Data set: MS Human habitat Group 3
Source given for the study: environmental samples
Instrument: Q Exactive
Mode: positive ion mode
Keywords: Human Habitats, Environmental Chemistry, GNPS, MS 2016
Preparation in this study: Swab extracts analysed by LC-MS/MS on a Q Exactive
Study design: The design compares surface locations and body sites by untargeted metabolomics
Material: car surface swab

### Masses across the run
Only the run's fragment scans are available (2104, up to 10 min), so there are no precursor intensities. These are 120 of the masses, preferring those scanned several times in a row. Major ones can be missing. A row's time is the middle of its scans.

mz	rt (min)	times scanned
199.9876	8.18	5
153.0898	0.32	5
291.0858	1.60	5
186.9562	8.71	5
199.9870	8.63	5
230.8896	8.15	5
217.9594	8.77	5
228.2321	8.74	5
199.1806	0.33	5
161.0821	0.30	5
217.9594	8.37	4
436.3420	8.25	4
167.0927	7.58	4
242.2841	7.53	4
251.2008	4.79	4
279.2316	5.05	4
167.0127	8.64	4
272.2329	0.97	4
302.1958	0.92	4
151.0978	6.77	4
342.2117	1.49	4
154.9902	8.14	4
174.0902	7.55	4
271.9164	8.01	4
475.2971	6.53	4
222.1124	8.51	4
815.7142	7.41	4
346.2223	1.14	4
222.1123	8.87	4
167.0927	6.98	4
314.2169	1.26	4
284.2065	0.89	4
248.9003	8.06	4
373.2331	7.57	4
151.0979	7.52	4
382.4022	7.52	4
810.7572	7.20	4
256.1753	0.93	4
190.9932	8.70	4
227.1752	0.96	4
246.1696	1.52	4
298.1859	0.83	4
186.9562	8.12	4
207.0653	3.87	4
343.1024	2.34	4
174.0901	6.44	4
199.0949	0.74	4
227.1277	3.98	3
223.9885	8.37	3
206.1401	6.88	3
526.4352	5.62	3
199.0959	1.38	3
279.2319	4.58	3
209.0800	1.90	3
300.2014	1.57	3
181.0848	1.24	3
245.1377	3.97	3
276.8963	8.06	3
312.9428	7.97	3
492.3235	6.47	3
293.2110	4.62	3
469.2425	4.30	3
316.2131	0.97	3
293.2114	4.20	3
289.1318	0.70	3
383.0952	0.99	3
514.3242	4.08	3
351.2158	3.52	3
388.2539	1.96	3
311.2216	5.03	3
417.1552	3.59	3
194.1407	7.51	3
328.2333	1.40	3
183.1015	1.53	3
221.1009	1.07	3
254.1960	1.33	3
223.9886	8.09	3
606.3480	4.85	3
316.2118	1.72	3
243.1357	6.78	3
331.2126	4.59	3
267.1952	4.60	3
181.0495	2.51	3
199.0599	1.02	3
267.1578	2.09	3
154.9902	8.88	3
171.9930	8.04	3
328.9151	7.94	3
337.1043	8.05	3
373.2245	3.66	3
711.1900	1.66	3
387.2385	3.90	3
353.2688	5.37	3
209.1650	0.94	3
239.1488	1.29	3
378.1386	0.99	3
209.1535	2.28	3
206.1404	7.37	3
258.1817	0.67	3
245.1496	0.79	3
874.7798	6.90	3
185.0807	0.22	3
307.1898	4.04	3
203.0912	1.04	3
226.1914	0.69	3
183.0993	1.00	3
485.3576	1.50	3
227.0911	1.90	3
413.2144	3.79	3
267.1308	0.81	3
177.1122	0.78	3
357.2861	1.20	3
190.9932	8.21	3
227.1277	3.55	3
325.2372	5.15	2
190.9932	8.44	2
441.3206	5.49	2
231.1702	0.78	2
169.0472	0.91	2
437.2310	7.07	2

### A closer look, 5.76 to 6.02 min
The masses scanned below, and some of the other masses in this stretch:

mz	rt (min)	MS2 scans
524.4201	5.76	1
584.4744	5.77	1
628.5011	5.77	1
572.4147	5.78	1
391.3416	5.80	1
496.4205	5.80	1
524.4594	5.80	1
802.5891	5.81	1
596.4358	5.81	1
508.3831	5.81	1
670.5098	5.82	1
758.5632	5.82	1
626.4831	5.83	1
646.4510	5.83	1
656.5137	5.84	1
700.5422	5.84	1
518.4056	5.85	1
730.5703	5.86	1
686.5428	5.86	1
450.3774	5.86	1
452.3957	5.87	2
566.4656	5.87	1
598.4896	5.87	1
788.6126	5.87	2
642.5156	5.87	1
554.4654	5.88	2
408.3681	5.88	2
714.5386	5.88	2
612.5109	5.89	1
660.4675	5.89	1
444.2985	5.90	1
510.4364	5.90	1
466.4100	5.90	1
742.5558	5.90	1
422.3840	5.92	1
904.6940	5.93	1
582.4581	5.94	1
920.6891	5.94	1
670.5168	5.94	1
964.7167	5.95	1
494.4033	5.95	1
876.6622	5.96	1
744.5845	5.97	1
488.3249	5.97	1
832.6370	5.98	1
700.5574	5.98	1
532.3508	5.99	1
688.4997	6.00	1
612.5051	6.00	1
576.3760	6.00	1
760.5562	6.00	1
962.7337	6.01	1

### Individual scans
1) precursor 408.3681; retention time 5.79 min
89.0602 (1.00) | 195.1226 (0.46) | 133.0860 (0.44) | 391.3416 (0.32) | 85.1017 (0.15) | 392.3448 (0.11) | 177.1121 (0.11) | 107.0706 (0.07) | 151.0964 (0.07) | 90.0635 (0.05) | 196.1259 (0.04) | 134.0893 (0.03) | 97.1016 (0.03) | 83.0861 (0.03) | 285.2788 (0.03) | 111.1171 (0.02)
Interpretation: Losses from the precursor: NH3 to 391.3416. Assigned ions: 391.3416 C22H47O5+, 195.1226 C8H19O5+, 85.1017 C6H13+. [M+NH4]+ of C22H46O5; a weak lead is 2-[2-[2-(2-tetradecoxyethoxy)ethoxy]ethoxy]ethanol, CCCCCCCCCCCCCCOCCOCCOCCOCCO or something close to it. Likely class: Organooxygen compounds.

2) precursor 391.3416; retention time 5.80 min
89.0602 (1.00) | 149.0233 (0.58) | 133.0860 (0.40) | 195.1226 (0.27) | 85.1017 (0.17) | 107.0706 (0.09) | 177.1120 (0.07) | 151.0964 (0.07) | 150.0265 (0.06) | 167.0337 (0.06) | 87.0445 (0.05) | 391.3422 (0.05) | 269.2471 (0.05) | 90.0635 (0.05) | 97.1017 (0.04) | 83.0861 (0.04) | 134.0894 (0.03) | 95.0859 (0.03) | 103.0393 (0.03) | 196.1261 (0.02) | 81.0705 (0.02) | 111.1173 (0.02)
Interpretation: Comes out with scan 1, and the two masses fit one molecule, C22H46O5, as [M+NH4]+ there and [M+H]+ here. Peaks explained: 195.1226 C8H19O5+, 151.0964 C6H15O4+, 107.0706 C4H11O3+, 85.1017 C6H13+. [M+H]+ of C22H46O5; a weak lead is 2-[2-[2-(2-tetradecoxyethoxy)ethoxy]ethoxy]ethanol, CCCCCCCCCCCCCCOCCOCCOCCOCCO or something close to it. Likely class: Organooxygen compounds.

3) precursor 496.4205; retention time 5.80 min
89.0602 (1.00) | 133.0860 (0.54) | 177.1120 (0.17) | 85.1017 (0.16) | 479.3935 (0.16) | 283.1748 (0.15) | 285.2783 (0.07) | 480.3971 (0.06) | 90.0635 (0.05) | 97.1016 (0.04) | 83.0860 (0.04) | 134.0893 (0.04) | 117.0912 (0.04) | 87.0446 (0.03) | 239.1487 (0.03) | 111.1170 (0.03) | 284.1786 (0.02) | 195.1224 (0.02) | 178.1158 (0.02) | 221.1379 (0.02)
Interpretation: Fragment formulas: 479.3935 C26H55O7+, 85.1017 C6H13+. [M+NH4]+ of C26H54O7; a weak lead is 3,6,9,12,15,18-Hexaoxadotriacontan-1-ol, CCCCCCCCCCCCCCOCCOCCOCCOCCOCCOCCO or something close to it. Likely class: Organooxygen compounds.

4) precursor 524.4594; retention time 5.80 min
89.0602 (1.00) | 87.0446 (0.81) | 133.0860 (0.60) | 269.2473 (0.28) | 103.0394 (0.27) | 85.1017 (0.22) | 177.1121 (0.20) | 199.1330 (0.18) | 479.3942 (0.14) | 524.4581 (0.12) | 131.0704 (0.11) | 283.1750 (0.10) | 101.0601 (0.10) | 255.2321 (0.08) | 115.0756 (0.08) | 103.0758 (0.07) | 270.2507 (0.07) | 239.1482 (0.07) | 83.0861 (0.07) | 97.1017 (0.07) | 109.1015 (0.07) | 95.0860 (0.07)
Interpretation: Fragments with one fitting formula: 103.0394 C4H7O3+, 101.0601 C5H9O2+, 89.0602 C4H9O2+, 87.0446 C4H7O2+, 85.1017 C6H13+. Possible markers: 89.0602 (polyethylene glycol unit). Formula: undetermined. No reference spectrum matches.

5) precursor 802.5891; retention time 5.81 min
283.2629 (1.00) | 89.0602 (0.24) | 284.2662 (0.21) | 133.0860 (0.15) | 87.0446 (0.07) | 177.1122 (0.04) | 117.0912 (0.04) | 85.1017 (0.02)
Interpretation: [M+NH4]+ of C40H80O14; probably CCCCCCCCCCCCCCCC(=O)OCCOCCOCCOCCOCCOCCOCCOCCOCCOCCOCCOCCO or a near isomer. Likely class: Fatty Acyls.

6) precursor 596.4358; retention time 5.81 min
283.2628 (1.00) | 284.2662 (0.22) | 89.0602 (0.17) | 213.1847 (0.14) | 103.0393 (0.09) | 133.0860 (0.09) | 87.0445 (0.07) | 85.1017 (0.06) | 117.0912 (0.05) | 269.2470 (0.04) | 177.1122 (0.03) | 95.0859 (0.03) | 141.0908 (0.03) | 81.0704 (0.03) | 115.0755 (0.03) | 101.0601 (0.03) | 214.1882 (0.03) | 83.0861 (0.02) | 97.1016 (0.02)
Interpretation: Fragments with one fitting formula: 117.0912 C6H13O2+, 103.0393 C4H7O3+, 89.0602 C4H9O2+, 87.0445 C4H7O2+, 85.1017 C6H13+. Possible markers: 89.0602 (polyethylene glycol unit). Ranked ion formulas (unconfirmed): C30H62NO10+, score 0.42. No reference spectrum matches.

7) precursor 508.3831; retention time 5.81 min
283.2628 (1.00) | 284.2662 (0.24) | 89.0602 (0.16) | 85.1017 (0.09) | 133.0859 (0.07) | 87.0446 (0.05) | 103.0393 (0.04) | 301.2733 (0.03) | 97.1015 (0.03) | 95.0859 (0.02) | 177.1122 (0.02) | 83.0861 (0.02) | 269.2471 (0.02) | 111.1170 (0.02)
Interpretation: Fragments with one fitting formula: 89.0602 C4H9O2+, 85.1017 C6H13+. Possible markers: 89.0602 (polyethylene glycol unit). Ranked ion formulas (unconfirmed): C26H54NO8+, score 0.47. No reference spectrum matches.

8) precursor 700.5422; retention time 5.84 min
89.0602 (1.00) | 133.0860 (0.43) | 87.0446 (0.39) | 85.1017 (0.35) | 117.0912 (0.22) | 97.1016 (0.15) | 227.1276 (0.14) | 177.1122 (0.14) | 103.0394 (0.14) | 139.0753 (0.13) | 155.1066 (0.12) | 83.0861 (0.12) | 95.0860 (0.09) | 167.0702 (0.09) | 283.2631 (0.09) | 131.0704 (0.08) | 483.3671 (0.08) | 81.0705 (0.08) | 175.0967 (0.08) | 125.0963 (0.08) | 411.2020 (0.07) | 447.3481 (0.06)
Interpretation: Fragments with one fitting formula: 117.0912 C6H13O2+, 97.1016 C7H13+, 89.0602 C4H9O2+, 87.0446 C4H7O2+, 85.1017 C6H13+. Possible markers: 89.0602 (polyethylene glycol unit). Formula: undetermined. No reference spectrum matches.

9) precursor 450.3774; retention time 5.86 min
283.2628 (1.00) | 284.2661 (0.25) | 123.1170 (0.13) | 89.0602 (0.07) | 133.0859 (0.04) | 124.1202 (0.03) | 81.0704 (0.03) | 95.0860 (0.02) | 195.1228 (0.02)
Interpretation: Composition C24H52NO6+; not identified further. Much of the strong signal is not assigned to this ion.

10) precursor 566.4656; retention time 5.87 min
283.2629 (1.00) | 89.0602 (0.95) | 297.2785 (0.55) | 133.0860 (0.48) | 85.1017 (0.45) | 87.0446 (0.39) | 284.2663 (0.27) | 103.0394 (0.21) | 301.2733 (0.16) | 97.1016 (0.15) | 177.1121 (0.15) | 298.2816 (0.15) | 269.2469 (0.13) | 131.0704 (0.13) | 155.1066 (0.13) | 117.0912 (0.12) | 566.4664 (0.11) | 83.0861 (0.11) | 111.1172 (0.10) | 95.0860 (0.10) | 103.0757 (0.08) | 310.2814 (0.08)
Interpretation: Fragments with one fitting formula: 103.0394 C4H7O3+, 97.1016 C7H13+, 89.0602 C4H9O2+, 87.0446 C4H7O2+, 85.1017 C6H13+. Possible markers: 89.0602 (polyethylene glycol unit). Formula: undetermined. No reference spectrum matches.

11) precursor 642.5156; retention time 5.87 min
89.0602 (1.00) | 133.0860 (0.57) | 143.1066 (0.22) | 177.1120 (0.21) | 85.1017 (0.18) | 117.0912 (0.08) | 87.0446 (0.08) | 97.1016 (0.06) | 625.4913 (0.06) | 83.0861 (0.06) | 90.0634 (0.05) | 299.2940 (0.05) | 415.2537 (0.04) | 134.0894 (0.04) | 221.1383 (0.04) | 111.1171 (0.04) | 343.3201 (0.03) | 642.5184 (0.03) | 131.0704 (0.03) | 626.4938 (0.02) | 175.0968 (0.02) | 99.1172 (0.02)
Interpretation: Peaks explained: 143.1066 C8H15O2+, 89.0602 C4H9O2+. [M+NH4]+ of C33H68O10; a weak lead is CCCCCCCCCCCCCCCOCCOCCOCCOCCOCCOCCOCCOCCOCCO or something close to it. Likely class: Organooxygen compounds.

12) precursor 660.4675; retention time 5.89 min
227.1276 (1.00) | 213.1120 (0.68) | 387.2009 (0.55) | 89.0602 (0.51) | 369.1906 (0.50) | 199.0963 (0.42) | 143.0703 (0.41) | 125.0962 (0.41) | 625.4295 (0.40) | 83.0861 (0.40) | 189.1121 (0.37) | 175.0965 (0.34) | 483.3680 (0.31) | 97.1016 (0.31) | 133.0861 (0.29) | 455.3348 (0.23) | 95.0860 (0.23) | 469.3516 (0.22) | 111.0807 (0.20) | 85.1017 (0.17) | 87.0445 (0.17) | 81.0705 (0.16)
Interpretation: Tentative composition C35H66NO10+.

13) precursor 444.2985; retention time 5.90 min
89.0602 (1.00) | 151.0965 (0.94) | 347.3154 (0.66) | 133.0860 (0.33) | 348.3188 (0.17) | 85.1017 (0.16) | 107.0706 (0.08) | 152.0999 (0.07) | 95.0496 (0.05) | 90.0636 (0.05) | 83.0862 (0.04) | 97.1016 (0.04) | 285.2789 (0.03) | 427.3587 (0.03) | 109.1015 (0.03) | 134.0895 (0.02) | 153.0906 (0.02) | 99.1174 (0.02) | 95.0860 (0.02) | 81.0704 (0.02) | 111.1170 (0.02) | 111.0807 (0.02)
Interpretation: Assigned product ions: 347.3154 C20H43O4+, 151.0965 C6H15O4+, 107.0706 C4H11O3+, 95.0496 C6H7O+, 89.0602 C4H9O2+, 85.1017 C6H13+. [M+NH4]+ of C20H42O7S; probably 2-[2-(2-tetradecoxyethoxy)ethoxy]ethyl hydrogen sulfate, CCCCCCCCCCCCCCOCCOCCOCCOS(=O)(=O)O or a near isomer. Likely class: Organic sulfuric acids and derivatives.

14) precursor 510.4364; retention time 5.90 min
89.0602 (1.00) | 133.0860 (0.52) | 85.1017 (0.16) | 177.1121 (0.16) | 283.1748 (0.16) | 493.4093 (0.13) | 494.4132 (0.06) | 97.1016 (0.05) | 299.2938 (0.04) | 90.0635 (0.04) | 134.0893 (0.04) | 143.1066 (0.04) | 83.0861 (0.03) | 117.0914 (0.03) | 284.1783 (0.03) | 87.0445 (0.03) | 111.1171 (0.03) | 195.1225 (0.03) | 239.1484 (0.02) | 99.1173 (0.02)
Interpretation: Fragments: 283.1748 C12H27O7+, 85.1017 C6H13+. [M+NH4]+ of C27H56O7; a weak lead is CCCCCCCCCCCCCCCOCCOCCOCCOCCOCCOCCO or something close to it. Likely class: Organooxygen compounds.

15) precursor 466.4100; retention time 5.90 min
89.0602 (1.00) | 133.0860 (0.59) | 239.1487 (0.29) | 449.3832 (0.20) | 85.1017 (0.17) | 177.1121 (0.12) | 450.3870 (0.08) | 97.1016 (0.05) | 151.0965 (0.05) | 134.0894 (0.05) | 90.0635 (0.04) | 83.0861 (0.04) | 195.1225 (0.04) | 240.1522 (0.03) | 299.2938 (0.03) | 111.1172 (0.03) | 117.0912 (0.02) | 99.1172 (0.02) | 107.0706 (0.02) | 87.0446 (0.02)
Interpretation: Losses from the precursor: NH3 to 449.3832. Assigned ions: 449.3832 C25H53O6+, 239.1487 C10H23O6+, 85.1017 C6H13+. [M+NH4]+ of C25H52O6; a weak lead is CCCCCCCCCCCCCCCOCCOCCOCCOCCOCCO or something close to it. Likely class: Organooxygen compounds.

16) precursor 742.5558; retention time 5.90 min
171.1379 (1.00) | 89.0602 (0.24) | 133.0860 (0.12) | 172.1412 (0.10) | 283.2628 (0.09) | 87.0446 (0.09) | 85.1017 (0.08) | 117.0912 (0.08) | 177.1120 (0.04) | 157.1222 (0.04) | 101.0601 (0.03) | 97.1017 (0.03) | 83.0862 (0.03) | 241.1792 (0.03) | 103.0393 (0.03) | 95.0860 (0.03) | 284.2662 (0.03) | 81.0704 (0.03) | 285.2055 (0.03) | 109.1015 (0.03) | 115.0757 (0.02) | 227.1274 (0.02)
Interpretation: Fragments with one fitting formula: 117.0912 C6H13O2+, 89.0602 C4H9O2+, 87.0446 C4H7O2+, 85.1017 C6H13+. Possible markers: 89.0602 (polyethylene glycol unit). Formula: undetermined. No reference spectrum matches.

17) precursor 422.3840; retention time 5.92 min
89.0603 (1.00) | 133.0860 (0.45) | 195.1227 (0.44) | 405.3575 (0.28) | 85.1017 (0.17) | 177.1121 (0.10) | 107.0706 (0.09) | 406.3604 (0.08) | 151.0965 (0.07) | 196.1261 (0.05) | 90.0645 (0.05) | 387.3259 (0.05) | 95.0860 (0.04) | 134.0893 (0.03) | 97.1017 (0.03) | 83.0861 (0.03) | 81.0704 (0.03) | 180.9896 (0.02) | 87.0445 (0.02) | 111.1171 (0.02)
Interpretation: Losses from the precursor: NH3 to 405.3575. Fragments: 405.3575 C23H49O5+, 195.1227 C8H19O5+, 85.1017 C6H13+. [M+NH4]+ of C23H48O5; a weak lead is 2-[2-[2-(2-pentadecoxyethoxy)ethoxy]ethoxy]ethanol, CCCCCCCCCCCCCCCOCCOCCOCCOCCO or something close to it. Likely class: Organooxygen compounds.

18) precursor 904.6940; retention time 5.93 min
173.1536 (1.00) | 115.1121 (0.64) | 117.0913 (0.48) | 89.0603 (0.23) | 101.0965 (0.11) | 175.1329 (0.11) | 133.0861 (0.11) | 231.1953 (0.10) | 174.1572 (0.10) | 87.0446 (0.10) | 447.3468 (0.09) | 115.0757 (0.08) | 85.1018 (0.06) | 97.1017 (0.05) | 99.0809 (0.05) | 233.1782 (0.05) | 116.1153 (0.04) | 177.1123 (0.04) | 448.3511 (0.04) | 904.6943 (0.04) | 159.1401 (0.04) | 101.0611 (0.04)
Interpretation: Fragments: 173.1536 C10H21O2+, 117.0913 C6H13O2+, 115.1121 C7H15O+, 89.0603 C4H9O2+. Tentative composition C46H98NO15+.
Structure candidates for C46H94O15 [M+NH4]+, most likely first: 43% CCCCOCC(C)OCC(C)OCC(C)OCC(C)OCC(C)OCC(C)OCC(C)OCC(C)OCC(C)OCC(C)OCC(C)OCC(C)OCC(C)OCC(C)O; 9% CCCCOC(C)COC(C)COC(C)COC(C)COC(C)COC(C)COC(C)COC(C)COC(C)COC(C)COC(C)COC(C)COC(C)COC(C)CO; 48% not listed

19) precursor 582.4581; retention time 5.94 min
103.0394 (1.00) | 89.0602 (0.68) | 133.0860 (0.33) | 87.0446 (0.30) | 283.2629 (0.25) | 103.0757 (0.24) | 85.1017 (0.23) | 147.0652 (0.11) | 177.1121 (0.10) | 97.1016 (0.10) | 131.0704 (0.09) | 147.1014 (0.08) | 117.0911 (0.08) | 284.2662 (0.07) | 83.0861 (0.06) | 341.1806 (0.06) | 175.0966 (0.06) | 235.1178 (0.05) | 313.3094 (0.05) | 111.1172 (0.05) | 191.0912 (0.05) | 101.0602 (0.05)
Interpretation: Fragments: 283.2629 C18H35O2+, 103.0757 C5H11O2+, 103.0394 C4H7O3+, 89.0602 C4H9O2+, 87.0446 C4H7O2+, 85.1017 C6H13+. [M+NH4]+ of C30H60O9; a weak lead is CCCCCCCCCCCCCCCCOCCOCCOCCOCCOCCOCCOCC(=O)O or something close to it. Likely class: Carboxylic acids and derivatives.

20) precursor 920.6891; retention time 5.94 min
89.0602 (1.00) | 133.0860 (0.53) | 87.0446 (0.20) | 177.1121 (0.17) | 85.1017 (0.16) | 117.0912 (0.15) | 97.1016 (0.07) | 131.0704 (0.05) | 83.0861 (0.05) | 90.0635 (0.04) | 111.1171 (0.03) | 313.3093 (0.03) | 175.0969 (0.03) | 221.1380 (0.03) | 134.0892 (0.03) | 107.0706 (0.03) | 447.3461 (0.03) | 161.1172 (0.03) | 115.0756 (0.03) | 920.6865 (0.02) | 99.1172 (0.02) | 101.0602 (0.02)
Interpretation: Fragments: 177.1121 C8H17O4+, 117.0912 C6H13O2+, 97.1016 C7H13+, 89.0602 C4H9O2+, 87.0446 C4H7O2+, 85.1017 C6H13+. [M+NH4]+ of C46H94O16; a weak lead is CCCCCCCCCCCCCCCCOCCOCCOCCOCCOCCOCCOCCOCCOCCOCCOCCOCCOCCOCCOCCO or something close to it. Likely class: Organooxygen compounds.
Structure candidates for C46H94O16 [M+NH4]+, most likely first: 37% CCCCCCCCCCCCCCCCOCCOCCOCCOCCOCCOCCOCCOCCOCCOCCOCCOCCOCCOCCOCCO; 63% not listed

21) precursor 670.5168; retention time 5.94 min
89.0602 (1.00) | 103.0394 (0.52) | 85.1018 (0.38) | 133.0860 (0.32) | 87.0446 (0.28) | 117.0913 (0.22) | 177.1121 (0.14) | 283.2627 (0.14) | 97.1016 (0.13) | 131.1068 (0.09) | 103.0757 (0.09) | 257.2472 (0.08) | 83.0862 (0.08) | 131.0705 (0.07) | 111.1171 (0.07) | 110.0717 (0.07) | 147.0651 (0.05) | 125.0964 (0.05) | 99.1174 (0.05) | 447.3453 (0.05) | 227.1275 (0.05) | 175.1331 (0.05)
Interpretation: Fragments with one fitting formula: 117.0913 C6H13O2+, 103.0394 C4H7O3+, 89.0602 C4H9O2+, 87.0446 C4H7O2+, 85.1018 C6H13+. Possible markers: 89.0602 (polyethylene glycol unit). Formula: undetermined. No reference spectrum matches.

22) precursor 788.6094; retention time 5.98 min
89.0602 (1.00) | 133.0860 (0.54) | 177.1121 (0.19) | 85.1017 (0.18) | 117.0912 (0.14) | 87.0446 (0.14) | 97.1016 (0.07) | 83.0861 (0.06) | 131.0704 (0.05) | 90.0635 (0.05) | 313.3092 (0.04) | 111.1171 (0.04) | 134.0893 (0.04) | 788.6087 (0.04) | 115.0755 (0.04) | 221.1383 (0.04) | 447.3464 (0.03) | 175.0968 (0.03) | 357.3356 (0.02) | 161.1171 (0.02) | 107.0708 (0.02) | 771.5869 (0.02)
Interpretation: Fragments: 177.1121 C8H17O4+, 89.0602 C4H9O2+, 85.1017 C6H13+. [M+NH4]+ of C40H82O13; a weak lead is CCCCCCCCCCCCCCCCOCCOCCOCCOCCOCCOCCOCCOCCOCCOCCOCCOCCO or something close to it. Likely class: Organooxygen compounds.
Structure candidates for C40H82O13 [M+NH4]+, most likely first: 38% CCCCCCCCCCCCCCCCOCCOCCOCCOCCOCCOCCOCCOCCOCCOCCOCCOCCO; 5% CCCCCCCCC(CCCCCC)COCCOCCOCCOCCOCCOCCOCCOCCOCCOCCOCCOCCO; 4% CCCCCCCCCCCCC(CC)COCCOCCOCCOCCOCCOCCOCCOCCOCCOCCOCCOCCO; 53% not listed

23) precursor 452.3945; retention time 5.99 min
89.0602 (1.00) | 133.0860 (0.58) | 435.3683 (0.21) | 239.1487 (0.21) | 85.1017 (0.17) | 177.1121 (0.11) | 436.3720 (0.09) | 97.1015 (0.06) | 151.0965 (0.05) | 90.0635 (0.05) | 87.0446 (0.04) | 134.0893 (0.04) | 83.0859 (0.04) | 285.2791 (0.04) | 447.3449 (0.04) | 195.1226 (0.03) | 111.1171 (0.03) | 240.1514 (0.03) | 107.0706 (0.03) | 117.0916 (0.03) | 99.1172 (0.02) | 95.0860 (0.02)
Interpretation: Losses from the precursor: NH3 to 435.3683. Peaks explained: 435.3683 C24H51O6+, 239.1487 C10H23O6+, 97.1015 C7H13+, 85.1017 C6H13+. [M+NH4]+ of C24H50O6; a weak lead is CCCCCCCCCCCCCCOCCOCCOCCOCCOCCO or something close to it. Likely class: Organooxygen compounds.

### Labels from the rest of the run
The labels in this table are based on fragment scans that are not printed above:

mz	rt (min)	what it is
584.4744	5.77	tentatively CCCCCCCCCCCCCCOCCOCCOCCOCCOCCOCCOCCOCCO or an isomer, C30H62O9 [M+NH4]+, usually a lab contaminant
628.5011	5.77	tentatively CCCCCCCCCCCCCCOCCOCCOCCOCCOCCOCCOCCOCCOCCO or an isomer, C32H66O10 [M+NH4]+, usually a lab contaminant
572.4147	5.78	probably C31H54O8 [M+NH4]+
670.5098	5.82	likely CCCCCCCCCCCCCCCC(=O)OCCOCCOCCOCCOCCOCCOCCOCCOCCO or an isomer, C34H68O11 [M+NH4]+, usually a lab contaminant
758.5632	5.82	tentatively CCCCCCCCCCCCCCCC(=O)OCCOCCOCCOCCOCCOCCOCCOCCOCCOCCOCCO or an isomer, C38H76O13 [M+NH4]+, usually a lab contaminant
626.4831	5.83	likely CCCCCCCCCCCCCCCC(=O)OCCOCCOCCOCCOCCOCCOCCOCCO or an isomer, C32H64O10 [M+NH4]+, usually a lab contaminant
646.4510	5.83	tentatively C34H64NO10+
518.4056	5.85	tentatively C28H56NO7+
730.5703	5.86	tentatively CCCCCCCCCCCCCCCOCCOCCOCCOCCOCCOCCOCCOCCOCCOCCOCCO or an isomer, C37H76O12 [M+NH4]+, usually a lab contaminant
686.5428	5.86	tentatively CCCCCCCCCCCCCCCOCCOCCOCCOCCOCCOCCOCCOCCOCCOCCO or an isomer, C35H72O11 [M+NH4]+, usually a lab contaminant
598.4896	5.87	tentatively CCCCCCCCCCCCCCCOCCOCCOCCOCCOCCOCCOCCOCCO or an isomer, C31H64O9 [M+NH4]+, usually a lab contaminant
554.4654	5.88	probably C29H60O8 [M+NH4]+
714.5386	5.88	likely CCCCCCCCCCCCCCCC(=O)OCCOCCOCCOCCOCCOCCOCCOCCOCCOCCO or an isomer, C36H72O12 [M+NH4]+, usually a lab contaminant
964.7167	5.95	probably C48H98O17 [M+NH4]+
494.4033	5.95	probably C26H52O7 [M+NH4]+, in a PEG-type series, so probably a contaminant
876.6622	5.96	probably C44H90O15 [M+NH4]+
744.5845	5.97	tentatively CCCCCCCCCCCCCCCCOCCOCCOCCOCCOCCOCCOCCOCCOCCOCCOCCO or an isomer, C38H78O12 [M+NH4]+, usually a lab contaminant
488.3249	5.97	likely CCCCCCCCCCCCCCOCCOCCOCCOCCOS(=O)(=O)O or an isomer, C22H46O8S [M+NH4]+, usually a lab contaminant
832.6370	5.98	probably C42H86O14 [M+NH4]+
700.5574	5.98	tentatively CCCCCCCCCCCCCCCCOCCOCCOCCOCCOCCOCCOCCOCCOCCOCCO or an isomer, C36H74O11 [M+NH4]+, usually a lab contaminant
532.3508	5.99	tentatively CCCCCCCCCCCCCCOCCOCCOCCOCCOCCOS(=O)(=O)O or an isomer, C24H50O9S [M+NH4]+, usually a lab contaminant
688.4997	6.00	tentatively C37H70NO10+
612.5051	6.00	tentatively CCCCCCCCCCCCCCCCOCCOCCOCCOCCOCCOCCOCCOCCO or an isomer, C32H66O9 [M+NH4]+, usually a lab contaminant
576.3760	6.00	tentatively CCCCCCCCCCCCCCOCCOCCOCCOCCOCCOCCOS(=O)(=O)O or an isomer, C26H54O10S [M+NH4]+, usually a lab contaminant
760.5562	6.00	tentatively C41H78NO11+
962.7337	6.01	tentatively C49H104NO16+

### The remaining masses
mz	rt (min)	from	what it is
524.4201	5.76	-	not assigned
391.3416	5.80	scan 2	tentatively 2-[2-[2-(2-tetradecoxyethoxy)ethoxy]ethoxy]ethanol or an isomer, C22H46O5 [M+H]+, usually a lab contaminant
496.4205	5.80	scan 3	tentatively 3,6,9,12,15,18-Hexaoxadotriacontan-1-ol or an isomer, C26H54O7 [M+NH4]+, usually a lab contaminant
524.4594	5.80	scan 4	not assigned
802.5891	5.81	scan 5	likely CCCCCCCCCCCCCCCC(=O)OCCOCCOCCOCCOCCOCCOCCOCCOCCOCCOCCOCCO or an isomer, C40H80O14 [M+NH4]+, usually a lab contaminant
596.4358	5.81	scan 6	not assigned
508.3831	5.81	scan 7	not assigned
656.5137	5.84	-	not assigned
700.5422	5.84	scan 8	not assigned
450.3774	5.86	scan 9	probably C24H52NO6+ (the spectrum may be mixed), in a PEG-type series, so probably a contaminant
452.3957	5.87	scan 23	tentatively CCCCCCCCCCCCCCOCCOCCOCCOCCOCCO or an isomer, C24H50O6 [M+NH4]+, usually a lab contaminant
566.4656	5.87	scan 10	not assigned
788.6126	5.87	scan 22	tentatively CCCCCCCCCCCCCCCCOCCOCCOCCOCCOCCOCCOCCOCCOCCOCCOCCOCCO or an isomer, C40H82O13 [M+NH4]+, usually a lab contaminant
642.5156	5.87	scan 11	tentatively CCCCCCCCCCCCCCCOCCOCCOCCOCCOCCOCCOCCOCCOCCO or an isomer, C33H68O10 [M+NH4]+, usually a lab contaminant
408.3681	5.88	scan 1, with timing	probably [M+NH4]+ of the molecule that gives 391.3416 (C22H46O5), usually a lab contaminant
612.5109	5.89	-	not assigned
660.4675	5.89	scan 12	tentatively C35H66NO10+
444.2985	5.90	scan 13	likely 2-[2-(2-tetradecoxyethoxy)ethoxy]ethyl hydrogen sulfate or an isomer, C20H42O7S [M+NH4]+, usually a lab contaminant
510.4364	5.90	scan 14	tentatively CCCCCCCCCCCCCCCOCCOCCOCCOCCOCCOCCO or an isomer, C27H56O7 [M+NH4]+, usually a lab contaminant
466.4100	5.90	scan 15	tentatively CCCCCCCCCCCCCCCOCCOCCOCCOCCOCCO or an isomer, C25H52O6 [M+NH4]+, usually a lab contaminant
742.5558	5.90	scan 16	not assigned
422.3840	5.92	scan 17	tentatively 2-[2-[2-(2-pentadecoxyethoxy)ethoxy]ethoxy]ethanol or an isomer, C23H48O5 [M+NH4]+, usually a lab contaminant
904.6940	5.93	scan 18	tentatively C46H98NO15+
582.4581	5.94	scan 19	tentatively CCCCCCCCCCCCCCCCOCCOCCOCCOCCOCCOCCOCC(=O)O or an isomer, C30H60O9 [M+NH4]+, usually a lab contaminant
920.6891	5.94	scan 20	tentatively CCCCCCCCCCCCCCCCOCCOCCOCCOCCOCCOCCOCCOCCOCCOCCOCCOCCOCCOCCOCCO or an isomer, C46H94O16 [M+NH4]+, usually a lab contaminant
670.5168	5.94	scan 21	not assigned

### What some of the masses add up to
- At 5.80 min, 2 masses probably come from one molecule, tentatively 2-[2-[2-(2-tetradecoxyethoxy)ethoxy]ethoxy]ethanol or an isomer (C22H46O5), usually a lab contaminant: 391.3416 [M+H]+ and 408.3681 [M+NH4]+.